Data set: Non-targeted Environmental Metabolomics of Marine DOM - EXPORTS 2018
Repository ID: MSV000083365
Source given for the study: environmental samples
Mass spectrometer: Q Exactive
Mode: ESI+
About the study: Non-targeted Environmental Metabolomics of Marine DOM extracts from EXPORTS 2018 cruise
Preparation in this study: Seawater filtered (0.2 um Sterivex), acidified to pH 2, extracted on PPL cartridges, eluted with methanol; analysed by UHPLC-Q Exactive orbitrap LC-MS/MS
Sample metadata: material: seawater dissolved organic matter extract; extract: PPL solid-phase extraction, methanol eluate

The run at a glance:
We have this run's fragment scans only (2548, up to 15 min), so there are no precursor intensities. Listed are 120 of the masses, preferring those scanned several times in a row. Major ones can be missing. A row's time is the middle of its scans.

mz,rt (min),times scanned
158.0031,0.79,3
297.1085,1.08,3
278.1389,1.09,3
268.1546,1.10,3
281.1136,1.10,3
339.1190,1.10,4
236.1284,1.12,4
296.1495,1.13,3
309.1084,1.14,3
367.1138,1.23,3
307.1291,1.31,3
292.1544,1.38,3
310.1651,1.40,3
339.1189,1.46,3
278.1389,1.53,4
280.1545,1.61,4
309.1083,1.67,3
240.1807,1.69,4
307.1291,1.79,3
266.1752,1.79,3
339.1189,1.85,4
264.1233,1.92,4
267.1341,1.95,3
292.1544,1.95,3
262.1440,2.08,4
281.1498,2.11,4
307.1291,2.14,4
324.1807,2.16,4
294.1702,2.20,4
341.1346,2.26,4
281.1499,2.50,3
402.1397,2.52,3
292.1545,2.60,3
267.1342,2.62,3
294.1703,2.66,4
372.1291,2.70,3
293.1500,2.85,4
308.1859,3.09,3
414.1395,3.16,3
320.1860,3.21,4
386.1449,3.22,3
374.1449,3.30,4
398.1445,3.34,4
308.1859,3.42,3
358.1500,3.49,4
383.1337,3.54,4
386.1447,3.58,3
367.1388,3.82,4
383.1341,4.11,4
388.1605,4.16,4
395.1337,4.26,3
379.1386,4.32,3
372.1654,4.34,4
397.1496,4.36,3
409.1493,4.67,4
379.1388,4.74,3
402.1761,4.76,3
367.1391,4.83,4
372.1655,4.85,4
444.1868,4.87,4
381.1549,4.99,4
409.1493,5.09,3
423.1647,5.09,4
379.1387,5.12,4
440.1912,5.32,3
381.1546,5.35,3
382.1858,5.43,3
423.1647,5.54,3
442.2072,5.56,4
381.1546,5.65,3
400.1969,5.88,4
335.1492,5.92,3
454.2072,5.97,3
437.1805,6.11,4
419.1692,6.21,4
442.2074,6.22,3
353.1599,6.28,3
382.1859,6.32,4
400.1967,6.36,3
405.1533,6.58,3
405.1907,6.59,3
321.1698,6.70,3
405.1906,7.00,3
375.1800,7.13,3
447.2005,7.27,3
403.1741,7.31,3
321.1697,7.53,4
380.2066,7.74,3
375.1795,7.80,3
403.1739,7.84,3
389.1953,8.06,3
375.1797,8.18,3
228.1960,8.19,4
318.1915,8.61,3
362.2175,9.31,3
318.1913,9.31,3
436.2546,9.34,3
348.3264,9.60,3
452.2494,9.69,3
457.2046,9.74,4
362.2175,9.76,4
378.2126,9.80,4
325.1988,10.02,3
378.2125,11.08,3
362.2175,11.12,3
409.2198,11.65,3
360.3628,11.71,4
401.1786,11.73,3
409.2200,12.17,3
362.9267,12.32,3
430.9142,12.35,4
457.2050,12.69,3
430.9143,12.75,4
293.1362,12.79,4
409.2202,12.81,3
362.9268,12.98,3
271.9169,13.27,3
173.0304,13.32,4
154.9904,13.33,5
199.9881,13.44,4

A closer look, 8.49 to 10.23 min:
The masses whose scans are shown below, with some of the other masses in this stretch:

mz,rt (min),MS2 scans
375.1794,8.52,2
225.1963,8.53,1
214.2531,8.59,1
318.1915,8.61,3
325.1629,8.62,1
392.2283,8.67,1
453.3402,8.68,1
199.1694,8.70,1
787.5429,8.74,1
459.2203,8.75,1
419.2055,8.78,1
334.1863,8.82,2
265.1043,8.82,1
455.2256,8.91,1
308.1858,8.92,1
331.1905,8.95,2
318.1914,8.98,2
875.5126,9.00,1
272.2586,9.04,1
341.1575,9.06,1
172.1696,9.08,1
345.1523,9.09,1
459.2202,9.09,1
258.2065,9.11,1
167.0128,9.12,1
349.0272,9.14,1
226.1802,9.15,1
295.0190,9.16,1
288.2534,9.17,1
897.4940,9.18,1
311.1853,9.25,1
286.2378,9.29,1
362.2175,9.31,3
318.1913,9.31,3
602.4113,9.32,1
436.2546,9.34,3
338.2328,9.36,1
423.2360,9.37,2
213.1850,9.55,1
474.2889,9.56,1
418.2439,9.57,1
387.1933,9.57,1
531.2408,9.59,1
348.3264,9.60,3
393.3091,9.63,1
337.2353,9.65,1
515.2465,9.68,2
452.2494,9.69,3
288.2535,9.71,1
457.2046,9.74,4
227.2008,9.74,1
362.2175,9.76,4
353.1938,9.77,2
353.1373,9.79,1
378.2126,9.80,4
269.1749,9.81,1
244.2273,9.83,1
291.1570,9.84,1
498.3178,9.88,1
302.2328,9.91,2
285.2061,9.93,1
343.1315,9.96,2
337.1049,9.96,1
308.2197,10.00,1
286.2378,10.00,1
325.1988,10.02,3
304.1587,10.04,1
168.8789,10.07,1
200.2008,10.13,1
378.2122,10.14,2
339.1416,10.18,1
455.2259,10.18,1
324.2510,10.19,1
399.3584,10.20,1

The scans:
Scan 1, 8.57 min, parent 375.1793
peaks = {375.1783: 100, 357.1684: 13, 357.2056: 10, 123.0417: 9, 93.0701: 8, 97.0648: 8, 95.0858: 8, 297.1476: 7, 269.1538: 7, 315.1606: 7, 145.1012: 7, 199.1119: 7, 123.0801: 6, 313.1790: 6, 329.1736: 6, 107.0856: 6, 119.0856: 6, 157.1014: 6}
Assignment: Composition C21H27O6+; not identified further. A better scan would help confirm this. (p = 0.94).
Peak assignments:
m/z 93.0701 C7H9+
m/z 95.0858 C7H11+
m/z 97.0648 C6H9O+
m/z 107.0856 C8H11+
m/z 119.0856 C9H11+
m/z 123.0801 C8H11O+
m/z 145.1012 C11H13+
m/z 157.1014 C12H13+
m/z 199.1119 C14H15O+
m/z 269.1538 C18H21O2+
m/z 375.1783 precursor

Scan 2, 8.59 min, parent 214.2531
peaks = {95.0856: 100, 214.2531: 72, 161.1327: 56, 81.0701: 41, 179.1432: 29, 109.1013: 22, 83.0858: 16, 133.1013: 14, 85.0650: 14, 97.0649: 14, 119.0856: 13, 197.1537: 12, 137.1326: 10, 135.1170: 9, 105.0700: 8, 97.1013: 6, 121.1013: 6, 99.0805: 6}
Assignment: Best ion formula, uncertain: C14H32N+.

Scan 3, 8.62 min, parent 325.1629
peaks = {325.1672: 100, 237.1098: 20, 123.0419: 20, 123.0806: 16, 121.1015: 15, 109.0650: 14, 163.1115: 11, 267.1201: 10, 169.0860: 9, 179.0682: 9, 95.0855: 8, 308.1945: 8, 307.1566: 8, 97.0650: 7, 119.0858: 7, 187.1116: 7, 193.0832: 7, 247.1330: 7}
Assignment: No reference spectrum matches. No confident formula. Fragments with one fitting formula: 169.0860 C9H13O3+, 163.1115 C11H15O+, 123.0806 C8H11O+, 121.1015 C9H13+, 119.0858 C9H11+, 109.0650 C7H9O+, 97.0650 C6H9O+, 95.0855 C7H11+.

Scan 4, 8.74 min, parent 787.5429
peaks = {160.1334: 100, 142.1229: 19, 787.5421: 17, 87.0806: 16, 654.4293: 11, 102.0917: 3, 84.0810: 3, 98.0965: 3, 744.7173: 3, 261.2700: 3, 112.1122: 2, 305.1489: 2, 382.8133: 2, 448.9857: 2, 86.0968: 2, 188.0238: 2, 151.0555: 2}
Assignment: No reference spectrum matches. No confident formula. Fragments with one fitting formula: 160.1334 C8H18NO2+, 142.1229 C8H16NO+, 87.0806 C5H11O+.

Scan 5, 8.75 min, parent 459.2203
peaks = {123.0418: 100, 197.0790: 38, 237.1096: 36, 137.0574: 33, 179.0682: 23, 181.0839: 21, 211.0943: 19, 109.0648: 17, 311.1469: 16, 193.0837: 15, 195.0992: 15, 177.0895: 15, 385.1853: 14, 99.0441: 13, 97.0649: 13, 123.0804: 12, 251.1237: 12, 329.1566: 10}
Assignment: Reads as magnesium adduct ion (MgC16H38N3O8Cl+). (p = 0.57)

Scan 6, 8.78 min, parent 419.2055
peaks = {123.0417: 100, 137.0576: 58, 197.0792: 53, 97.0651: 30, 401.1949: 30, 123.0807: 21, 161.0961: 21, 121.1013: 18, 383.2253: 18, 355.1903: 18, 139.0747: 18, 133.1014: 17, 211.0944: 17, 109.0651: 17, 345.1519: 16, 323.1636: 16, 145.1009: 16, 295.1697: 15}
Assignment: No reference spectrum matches. Candidate ion formulas, none certain: C21H32NaO7+ 0.22. Precursor loses H2O to 401.1949, CH2O2 + H2O to 355.1903. Fragments with one fitting formula: 145.1009 C11H13+, 133.1014 C10H13+, 123.0807 C8H11O+, 121.1013 C9H13+, 109.0651 C7H9O+, 97.0651 C6H9O+.

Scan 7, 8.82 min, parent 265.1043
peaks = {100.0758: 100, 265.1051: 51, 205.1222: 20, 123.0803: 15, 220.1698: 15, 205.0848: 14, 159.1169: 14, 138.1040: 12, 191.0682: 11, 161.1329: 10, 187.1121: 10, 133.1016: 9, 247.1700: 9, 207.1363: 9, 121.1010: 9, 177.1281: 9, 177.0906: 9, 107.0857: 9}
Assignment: Best ion formula, uncertain: C12H18NaO5+. Possibly formed in the source.

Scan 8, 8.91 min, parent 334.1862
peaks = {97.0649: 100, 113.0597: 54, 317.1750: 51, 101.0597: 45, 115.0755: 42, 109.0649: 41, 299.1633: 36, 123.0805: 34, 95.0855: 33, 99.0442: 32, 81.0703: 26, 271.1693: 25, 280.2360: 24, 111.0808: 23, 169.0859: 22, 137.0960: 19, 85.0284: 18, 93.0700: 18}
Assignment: Best ion formula, uncertain: C15H28NO7+. (p = 0.64).
Peak assignments:
m/z 81.0703 C6H9+
m/z 85.0284 C4H5O2+
m/z 93.0700 C7H9+
m/z 95.0855 C7H11+
m/z 97.0649 C6H9O+
m/z 99.0442 C5H7O2+
m/z 101.0597 C5H9O2+
m/z 109.0649 C7H9O+
m/z 111.0808 C7H11O+
m/z 113.0597 C6H9O2+
m/z 115.0755 C6H11O2+
m/z 123.0805 C8H11O+
m/z 137.0960 C9H13O+
m/z 169.0859 C9H13O3+

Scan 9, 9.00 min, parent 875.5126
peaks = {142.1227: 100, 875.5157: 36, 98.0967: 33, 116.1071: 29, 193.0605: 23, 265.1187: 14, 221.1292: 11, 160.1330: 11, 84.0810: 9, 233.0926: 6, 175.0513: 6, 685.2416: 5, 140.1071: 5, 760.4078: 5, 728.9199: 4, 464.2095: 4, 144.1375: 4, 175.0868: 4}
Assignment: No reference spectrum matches. No confident formula. Fragments with one fitting formula: 160.1330 C8H18NO2+, 142.1227 C8H16NO+, 116.1071 C6H14NO+, 98.0967 C6H12N+, 84.0810 C5H10N+.

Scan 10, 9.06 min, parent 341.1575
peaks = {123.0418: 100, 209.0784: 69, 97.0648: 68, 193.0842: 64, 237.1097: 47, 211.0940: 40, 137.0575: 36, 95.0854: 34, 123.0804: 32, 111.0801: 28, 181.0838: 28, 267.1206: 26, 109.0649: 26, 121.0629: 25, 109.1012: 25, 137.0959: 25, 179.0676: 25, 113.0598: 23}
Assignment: Likely formula C15H26O7 ([M+Na]+, ion C15H26NaO7+). (p = 0.75).
Peak assignments:
m/z 95.0854 C7H11+
m/z 97.0648 C6H9O+
m/z 109.0649 C7H9O+
m/z 109.1012 C8H13+
m/z 111.0801 C7H11O+
m/z 113.0598 C6H9O2+
m/z 121.0629 C6H10NaO+
m/z 123.0418 C5H8NaO2+
m/z 123.0804 C8H11O+
m/z 137.0575 C6H10NaO2+
m/z 137.0959 C9H13O+
m/z 179.0676 C8H12NaO3+
m/z 181.0838 C8H14NaO3+
m/z 193.0842 C9H14NaO3+
m/z 209.0784 C9H14NaO4+
m/z 211.0940 C9H16NaO4+
m/z 237.1097 C11H18NaO4+
m/z 267.1206 C12H20NaO5+

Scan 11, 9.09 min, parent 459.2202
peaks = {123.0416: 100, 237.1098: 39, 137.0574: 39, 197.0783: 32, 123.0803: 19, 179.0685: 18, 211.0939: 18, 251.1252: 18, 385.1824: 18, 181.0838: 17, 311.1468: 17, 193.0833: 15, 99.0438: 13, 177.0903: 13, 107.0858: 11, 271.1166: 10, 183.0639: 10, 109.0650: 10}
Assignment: Reads as magnesium adduct ion (MgC16H38N3O8Cl+). (p = 0.57)

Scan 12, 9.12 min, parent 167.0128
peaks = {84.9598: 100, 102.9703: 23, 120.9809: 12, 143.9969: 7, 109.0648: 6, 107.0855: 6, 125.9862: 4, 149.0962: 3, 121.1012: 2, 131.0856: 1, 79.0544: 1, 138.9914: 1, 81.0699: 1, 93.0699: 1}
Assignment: Likely inorganic or metal-containing ion. (p = 0.80)

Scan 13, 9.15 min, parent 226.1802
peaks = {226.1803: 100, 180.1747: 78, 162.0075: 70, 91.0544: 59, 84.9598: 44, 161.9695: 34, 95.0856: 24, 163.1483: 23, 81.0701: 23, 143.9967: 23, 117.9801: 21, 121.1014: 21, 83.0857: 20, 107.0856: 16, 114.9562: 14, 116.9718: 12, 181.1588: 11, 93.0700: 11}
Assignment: Composition C13H24NO2+; not identified further. A better scan would help confirm this. (p = 0.98).
Peak assignments:
m/z 81.0701 C6H9+
m/z 83.0857 C6H11+
m/z 91.0544 C7H7+
m/z 93.0700 C7H9+
m/z 95.0856 C7H11+
m/z 107.0856 C8H11+
m/z 121.1014 C9H13+
m/z 163.1483 C12H19+
m/z 180.1747 C12H22N+
m/z 181.1588 C12H21O+
m/z 226.1803 precursor
Ranked candidates:
13-amino-13-oxotridecanoic acid, NC(=O)CCCCCCCCCCCC(=O)O as [M+H-H2O]+ (in silico) (0.07)
12-cyanododecanoic acid, N#CCCCCCCCCCCCC(=O)O as [M+H]+ (0.04)
none of these (0.89)

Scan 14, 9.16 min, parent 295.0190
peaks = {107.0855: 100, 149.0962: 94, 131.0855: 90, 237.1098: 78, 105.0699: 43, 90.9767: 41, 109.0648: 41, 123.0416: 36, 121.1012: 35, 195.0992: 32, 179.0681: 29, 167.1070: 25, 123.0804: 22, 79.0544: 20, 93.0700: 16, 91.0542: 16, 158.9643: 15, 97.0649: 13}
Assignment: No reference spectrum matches. No confident formula. Fragments with one fitting formula: 93.0700 C7H9+, 91.0542 C7H7+, 79.0544 C6H7+. Possible markers: 91.0542 (benzyl or tropylium).

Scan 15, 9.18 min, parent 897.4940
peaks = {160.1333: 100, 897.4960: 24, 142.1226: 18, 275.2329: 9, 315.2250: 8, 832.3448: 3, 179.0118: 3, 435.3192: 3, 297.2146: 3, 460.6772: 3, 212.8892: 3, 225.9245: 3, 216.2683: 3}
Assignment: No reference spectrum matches. No confident formula. Fragments with one fitting formula: 160.1333 C8H18NO2+, 142.1226 C8H16NO+.

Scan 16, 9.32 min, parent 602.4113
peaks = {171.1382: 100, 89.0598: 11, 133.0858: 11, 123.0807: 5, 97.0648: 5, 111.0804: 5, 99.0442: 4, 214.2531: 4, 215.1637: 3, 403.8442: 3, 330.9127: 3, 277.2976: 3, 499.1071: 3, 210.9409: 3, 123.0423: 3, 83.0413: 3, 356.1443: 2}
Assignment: [M+NH4]+ of C28H56O12; best candidate, uncertain: CCCCCCCC(=O)OCCOCCOCCOCCOCCOCCOCCOCCOCCOCCO. (p = 0.64).
Peak assignments:
m/z 89.0598 C4H9O2+
m/z 97.0648 C6H9O+
m/z 111.0804 C7H11O+
m/z 123.0807 C8H11O+
m/z 133.0858 C6H13O3+
m/z 171.1382 C10H19O2+
Ranked candidates for C28H56O12 [M+NH4]+:
CCCCCCCC(=O)OCCOCCOCCOCCOCCOCCOCCOCCOCCOCCO (0.64)
CCCCC(CC)C(=O)OCCOCCOCCOCCOCCOCCOCCOCCOCCOCCO (0.03)
none of these (0.33)

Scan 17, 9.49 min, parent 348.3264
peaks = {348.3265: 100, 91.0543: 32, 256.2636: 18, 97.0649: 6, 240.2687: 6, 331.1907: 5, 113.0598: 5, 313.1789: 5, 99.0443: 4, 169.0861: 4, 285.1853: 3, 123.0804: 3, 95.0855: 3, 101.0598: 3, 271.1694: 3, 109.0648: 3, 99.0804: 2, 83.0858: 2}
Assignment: Likely formula C23H42NO ([M]+, ion C23H42NO+). (p = 0.82). Class: Benzene and substituted derivatives.
Peak assignments:
m/z 83.0858 C6H11+
m/z 91.0543 C7H7+
m/z 95.0855 C7H11+
m/z 97.0649 C6H9O+
m/z 99.0804 C6H11O+
m/z 109.0648 C7H9O+
m/z 123.0804 C8H11O+
m/z 240.2687 C16H34N+
m/z 256.2636 C16H34NO+
m/z 348.3265 precursor
Ranked candidates for C23H42NO [M]+:
CCCCCCCCCCCCC(O)C[N+](C)(C)Cc1ccccc1 (in silico) (0.11)
none of these (0.89)

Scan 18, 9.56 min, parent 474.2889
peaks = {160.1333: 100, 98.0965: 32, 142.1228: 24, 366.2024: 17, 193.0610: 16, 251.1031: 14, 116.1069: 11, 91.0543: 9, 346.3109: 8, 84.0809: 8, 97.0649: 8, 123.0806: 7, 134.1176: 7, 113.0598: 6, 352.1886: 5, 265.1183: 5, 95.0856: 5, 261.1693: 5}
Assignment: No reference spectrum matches. Candidate ion formulas, none certain: C24H44NO6S+ 0.26. Fragments with one fitting formula: 160.1333 C8H18NO2+, 142.1228 C8H16NO+, 134.1176 C6H16NO2+, 123.0806 C8H11O+, 116.1069 C6H14NO+, 113.0598 C6H9O2+, 98.0965 C6H12N+, 97.0649 C6H9O+, 95.0856 C7H11+, 91.0543 C7H7+, 84.0809 C5H10N+.

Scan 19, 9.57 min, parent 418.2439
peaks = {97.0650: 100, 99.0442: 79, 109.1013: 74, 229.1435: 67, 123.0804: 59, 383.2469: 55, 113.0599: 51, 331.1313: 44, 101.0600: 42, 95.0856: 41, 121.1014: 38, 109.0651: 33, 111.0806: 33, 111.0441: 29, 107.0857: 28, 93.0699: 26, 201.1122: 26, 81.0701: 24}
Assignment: Likely formula C20H32O8 ([M+NH4]+, ion C20H36NO8+). (p = 0.85).
Peak assignments:
m/z 81.0701 C6H9+
m/z 93.0699 C7H9+
m/z 95.0856 C7H11+
m/z 97.0650 C6H9O+
m/z 99.0442 C5H7O2+
m/z 101.0600 C5H9O2+
m/z 107.0857 C8H11+
m/z 109.0651 C7H9O+
m/z 109.1013 C8H13+
m/z 111.0441 C6H7O2+
m/z 111.0806 C7H11O+
m/z 113.0599 C6H9O2+
m/z 121.1014 C9H13+
m/z 123.0804 C8H11O+
m/z 201.1122 C10H17O4+
m/z 229.1435 C12H21O4+

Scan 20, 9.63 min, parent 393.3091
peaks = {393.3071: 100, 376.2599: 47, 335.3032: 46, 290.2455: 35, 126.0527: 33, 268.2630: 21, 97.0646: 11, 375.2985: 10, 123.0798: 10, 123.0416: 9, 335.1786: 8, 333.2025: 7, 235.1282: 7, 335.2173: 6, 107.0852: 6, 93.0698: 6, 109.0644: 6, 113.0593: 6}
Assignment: Composition C21H42N2NaO3+; not identified further. Another ion of the same compound would help confirm this. (p = 0.97).
Peak assignments:
m/z 93.0698 C7H9+
m/z 97.0646 C6H9O+
m/z 107.0852 C8H11+
m/z 109.0644 C7H9O+
m/z 113.0593 C6H9O2+
m/z 123.0416 C5H8NaO2+
m/z 123.0798 C8H11O+
m/z 126.0527 C4H9NNaO2+
m/z 268.2630 C17H34NO+
m/z 290.2455 C17H33NNaO+
m/z 335.3032 C19H40N2NaO+
m/z 375.2985 C21H40N2NaO2+
m/z 393.3071 precursor

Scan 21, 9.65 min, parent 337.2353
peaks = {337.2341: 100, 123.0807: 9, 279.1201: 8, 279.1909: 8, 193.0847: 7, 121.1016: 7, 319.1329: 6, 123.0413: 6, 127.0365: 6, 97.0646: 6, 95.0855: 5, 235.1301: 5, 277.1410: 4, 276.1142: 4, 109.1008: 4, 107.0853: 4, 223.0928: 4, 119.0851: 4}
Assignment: Likely formula C18H34O4 ([M+Na]+, ion C18H34NaO4+). (p = 0.87).
Peak assignments:
m/z 95.0855 C7H11+
m/z 97.0646 C6H9O+
m/z 107.0853 C8H11+
m/z 109.1008 C8H13+
m/z 119.0851 C9H11+
m/z 121.1016 C9H13+
m/z 123.0413 C5H8NaO2+
m/z 123.0807 C8H11O+
m/z 127.0365 C4H8NaO3+
m/z 193.0847 C9H14NaO3+
m/z 235.1301 C12H20NaO3+
m/z 337.2341 precursor

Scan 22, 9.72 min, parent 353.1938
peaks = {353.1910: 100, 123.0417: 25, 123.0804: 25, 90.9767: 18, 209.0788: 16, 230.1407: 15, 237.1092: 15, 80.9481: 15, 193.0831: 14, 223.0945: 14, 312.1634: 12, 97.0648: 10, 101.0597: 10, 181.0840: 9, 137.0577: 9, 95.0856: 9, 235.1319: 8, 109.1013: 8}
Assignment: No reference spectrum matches. No confident formula. Fragments with one fitting formula: 123.0804 C8H11O+, 109.1013 C8H13+, 101.0597 C5H9O2+, 97.0648 C6H9O+, 95.0856 C7H11+.

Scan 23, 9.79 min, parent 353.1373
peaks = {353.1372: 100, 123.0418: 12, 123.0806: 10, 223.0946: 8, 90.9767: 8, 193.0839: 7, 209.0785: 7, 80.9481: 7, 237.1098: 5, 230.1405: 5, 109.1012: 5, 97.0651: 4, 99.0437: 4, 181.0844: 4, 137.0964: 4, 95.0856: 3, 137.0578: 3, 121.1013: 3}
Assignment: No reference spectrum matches. No confident formula. Fragments with one fitting formula: 137.0964 C9H13O+, 123.0806 C8H11O+, 121.1013 C9H13+, 109.1012 C8H13+, 99.0437 C5H7O2+, 97.0651 C6H9O+, 95.0856 C7H11+.

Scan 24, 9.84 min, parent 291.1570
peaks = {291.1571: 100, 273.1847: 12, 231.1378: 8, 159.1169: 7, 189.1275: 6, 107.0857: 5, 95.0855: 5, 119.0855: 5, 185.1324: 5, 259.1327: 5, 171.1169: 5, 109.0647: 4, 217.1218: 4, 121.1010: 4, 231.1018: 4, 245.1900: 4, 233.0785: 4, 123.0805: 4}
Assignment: Likely formula C15H24O4 ([M+Na]+, ion C15H24NaO4+). (p = 0.87).
Peak assignments:
m/z 95.0855 C7H11+
m/z 107.0857 C8H11+
m/z 109.0647 C7H9O+
m/z 119.0855 C9H11+
m/z 121.1010 C9H13+
m/z 123.0805 C8H11O+
m/z 159.1169 C12H15+
m/z 171.1169 C13H15+
m/z 185.1324 C14H17+
m/z 189.1275 C13H17O+
m/z 217.1218 C14H17O2+
m/z 231.1378 C15H19O2+
m/z 233.0785 C11H14NaO4+
m/z 291.1571 precursor

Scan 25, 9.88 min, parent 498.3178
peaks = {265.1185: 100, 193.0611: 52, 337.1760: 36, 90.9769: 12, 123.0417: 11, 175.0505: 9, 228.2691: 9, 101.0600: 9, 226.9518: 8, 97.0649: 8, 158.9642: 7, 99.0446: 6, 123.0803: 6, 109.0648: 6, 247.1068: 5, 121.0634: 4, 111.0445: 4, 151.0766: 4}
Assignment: Best ion formula, uncertain: C25H44N3O7+. (p = 0.53).
Peak assignments:
m/z 97.0649 C6H9O+
m/z 99.0446 C5H7O2+
m/z 101.0600 C5H9O2+
m/z 109.0648 C7H9O+
m/z 123.0803 C8H11O+
m/z 175.0505 C9H7N2O2+
m/z 193.0611 C9H9N2O3+
m/z 228.2691 C15H34N+
m/z 265.1185 C13H17N2O4+
m/z 337.1760 C17H25N2O5+

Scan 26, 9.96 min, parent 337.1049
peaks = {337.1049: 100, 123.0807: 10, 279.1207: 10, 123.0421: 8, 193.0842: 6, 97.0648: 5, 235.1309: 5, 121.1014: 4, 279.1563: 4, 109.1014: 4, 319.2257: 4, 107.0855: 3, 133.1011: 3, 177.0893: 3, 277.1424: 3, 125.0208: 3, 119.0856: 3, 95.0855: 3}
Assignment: Composition C18H18NaO5+; not identified further. Another ion of the same compound would help confirm this.

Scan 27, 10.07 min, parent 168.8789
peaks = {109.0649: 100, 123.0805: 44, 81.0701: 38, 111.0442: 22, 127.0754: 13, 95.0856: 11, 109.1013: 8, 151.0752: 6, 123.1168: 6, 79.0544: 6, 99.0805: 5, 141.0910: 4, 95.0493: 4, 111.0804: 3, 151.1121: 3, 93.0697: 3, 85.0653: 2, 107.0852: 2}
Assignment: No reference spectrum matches. No confident formula.

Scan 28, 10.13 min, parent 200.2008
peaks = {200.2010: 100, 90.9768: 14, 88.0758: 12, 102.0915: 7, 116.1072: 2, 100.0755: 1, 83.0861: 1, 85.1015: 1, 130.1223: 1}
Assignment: Composition C12H26NO+; not identified further. (p = 1.00).
Peak assignments:
m/z 83.0861 C6H11+
m/z 88.0758 C4H10NO+
m/z 100.0755 C5H10NO+
m/z 102.0915 C5H12NO+
m/z 116.1072 C6H14NO+
m/z 200.2010 precursor

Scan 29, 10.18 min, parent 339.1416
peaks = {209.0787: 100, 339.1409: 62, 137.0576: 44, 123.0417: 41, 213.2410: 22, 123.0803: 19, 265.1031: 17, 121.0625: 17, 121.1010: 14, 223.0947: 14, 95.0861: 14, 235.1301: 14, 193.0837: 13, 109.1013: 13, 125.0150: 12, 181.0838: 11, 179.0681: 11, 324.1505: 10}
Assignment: Likely formula C15H24O7 ([M+Na]+, ion C15H24NaO7+). (p = 0.86).
Peak assignments:
m/z 95.0861 C7H11+
m/z 109.1013 C8H13+
m/z 121.0625 C6H10NaO+
m/z 121.1010 C9H13+
m/z 123.0417 C5H8NaO2+
m/z 123.0803 C8H11O+
m/z 137.0576 C6H10NaO2+
m/z 179.0681 C8H12NaO3+
m/z 181.0838 C8H14NaO3+
m/z 193.0837 C9H14NaO3+
m/z 209.0787 C9H14NaO4+
m/z 223.0947 C10H16NaO4+
m/z 235.1301 C12H20NaO3+
m/z 339.1409 precursor

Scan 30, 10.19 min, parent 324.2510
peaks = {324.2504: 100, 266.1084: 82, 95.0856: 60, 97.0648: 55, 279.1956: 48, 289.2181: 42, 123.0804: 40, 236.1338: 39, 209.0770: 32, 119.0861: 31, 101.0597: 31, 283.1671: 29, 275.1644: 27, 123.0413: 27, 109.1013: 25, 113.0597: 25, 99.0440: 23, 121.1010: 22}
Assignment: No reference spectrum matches. No confident formula. Fragments with one fitting formula: 123.0804 C8H11O+, 121.1010 C9H13+, 119.0861 C9H11+, 113.0597 C6H9O2+, 109.1013 C8H13+, 101.0597 C5H9O2+, 99.0440 C5H7O2+, 97.0648 C6H9O+, 95.0856 C7H11+.

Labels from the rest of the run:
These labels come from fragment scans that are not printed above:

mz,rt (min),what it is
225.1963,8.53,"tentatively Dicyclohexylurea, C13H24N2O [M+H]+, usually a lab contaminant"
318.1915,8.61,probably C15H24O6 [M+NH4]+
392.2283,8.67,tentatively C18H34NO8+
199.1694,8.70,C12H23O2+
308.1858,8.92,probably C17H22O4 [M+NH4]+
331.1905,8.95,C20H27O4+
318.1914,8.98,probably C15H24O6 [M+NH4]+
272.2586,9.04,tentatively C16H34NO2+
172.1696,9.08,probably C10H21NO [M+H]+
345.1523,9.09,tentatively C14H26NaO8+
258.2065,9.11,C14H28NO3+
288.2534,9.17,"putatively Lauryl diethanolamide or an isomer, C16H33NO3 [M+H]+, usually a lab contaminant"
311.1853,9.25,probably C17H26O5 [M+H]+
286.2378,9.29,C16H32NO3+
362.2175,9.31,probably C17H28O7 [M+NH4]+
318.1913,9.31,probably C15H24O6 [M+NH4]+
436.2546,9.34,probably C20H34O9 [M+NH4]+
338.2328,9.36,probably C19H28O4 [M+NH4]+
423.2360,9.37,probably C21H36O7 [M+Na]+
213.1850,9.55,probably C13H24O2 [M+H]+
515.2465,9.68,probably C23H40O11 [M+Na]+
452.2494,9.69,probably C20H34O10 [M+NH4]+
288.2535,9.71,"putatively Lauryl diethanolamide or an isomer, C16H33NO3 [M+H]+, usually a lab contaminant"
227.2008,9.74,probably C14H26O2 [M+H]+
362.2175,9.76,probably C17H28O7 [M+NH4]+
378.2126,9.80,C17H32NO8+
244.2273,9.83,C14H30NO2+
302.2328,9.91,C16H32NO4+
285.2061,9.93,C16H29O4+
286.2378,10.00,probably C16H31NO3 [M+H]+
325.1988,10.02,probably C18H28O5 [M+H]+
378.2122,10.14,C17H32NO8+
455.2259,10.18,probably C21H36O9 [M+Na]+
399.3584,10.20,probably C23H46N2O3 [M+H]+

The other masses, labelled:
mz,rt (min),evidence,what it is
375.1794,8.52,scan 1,probably C21H27O6+
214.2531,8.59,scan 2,tentatively C14H32N+
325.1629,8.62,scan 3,unlabelled
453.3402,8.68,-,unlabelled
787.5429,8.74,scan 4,unlabelled
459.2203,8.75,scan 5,probably a magnesium adduct ion
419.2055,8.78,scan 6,unlabelled
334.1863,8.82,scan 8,tentatively C15H28NO7+
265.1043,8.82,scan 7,tentatively C12H18NaO5+
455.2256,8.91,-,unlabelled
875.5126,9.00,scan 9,unlabelled
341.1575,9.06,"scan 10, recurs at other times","probably C15H26O7 [M+Na]+ (perhaps background, or a peak's tail)"
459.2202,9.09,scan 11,probably a magnesium adduct ion
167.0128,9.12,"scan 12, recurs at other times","probably an inorganic or metal-containing ion (perhaps background, or a peak's tail)"
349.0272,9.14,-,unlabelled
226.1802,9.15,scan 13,probably C13H24NO2+
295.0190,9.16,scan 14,unlabelled
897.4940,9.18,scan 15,unlabelled
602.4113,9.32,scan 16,"tentatively CCCCCCCC(=O)OCCOCCOCCOCCOCCOCCOCCOCCOCCOCCO, C28H56O12 [M+NH4]+, usually a lab contaminant"
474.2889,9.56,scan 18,unlabelled
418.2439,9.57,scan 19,probably C20H32O8 [M+NH4]+
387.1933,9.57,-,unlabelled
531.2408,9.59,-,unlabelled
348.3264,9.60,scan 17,probably C23H42NO [M]+
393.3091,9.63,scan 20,probably C21H42N2NaO3+
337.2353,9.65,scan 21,probably C18H34O4 [M+Na]+
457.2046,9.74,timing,probably [M+Na]+ of the molecule that gives 452.2494 (C20H34O10)
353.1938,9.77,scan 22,unlabelled
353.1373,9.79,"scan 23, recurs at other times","unlabelled (perhaps background, or a peak's tail)"
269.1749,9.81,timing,probably [M+H]+ of the molecule that gives 291.1570 (C15H24O4)
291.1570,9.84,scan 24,probably C15H24O4 [M+Na]+
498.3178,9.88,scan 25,tentatively C25H44N3O7+
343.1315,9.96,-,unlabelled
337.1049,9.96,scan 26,probably C18H18NaO5+
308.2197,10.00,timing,probably [M+Na]+ of the molecule that gives 286.2378 (C16H31NO3)
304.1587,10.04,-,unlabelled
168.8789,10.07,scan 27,unlabelled
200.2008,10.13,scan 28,C12H26NO+
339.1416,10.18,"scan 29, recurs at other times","probably C15H24O7 [M+Na]+ (perhaps background, or a peak's tail)"
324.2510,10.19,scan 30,unlabelled

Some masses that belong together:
- At 9.69 min, 2 masses probably come from one molecule, C20H34O10: 452.2494 [M+NH4]+ and 457.2046 [M+Na]+.
- At 9.84 min, 2 masses probably come from one molecule, C15H24O4: 291.1570 [M+Na]+ and 269.1749 [M+H]+.
- At 10.00 min, 2 masses probably come from one molecule, C16H31NO3: 286.2378 [M+H]+ and 308.2197 [M+Na]+.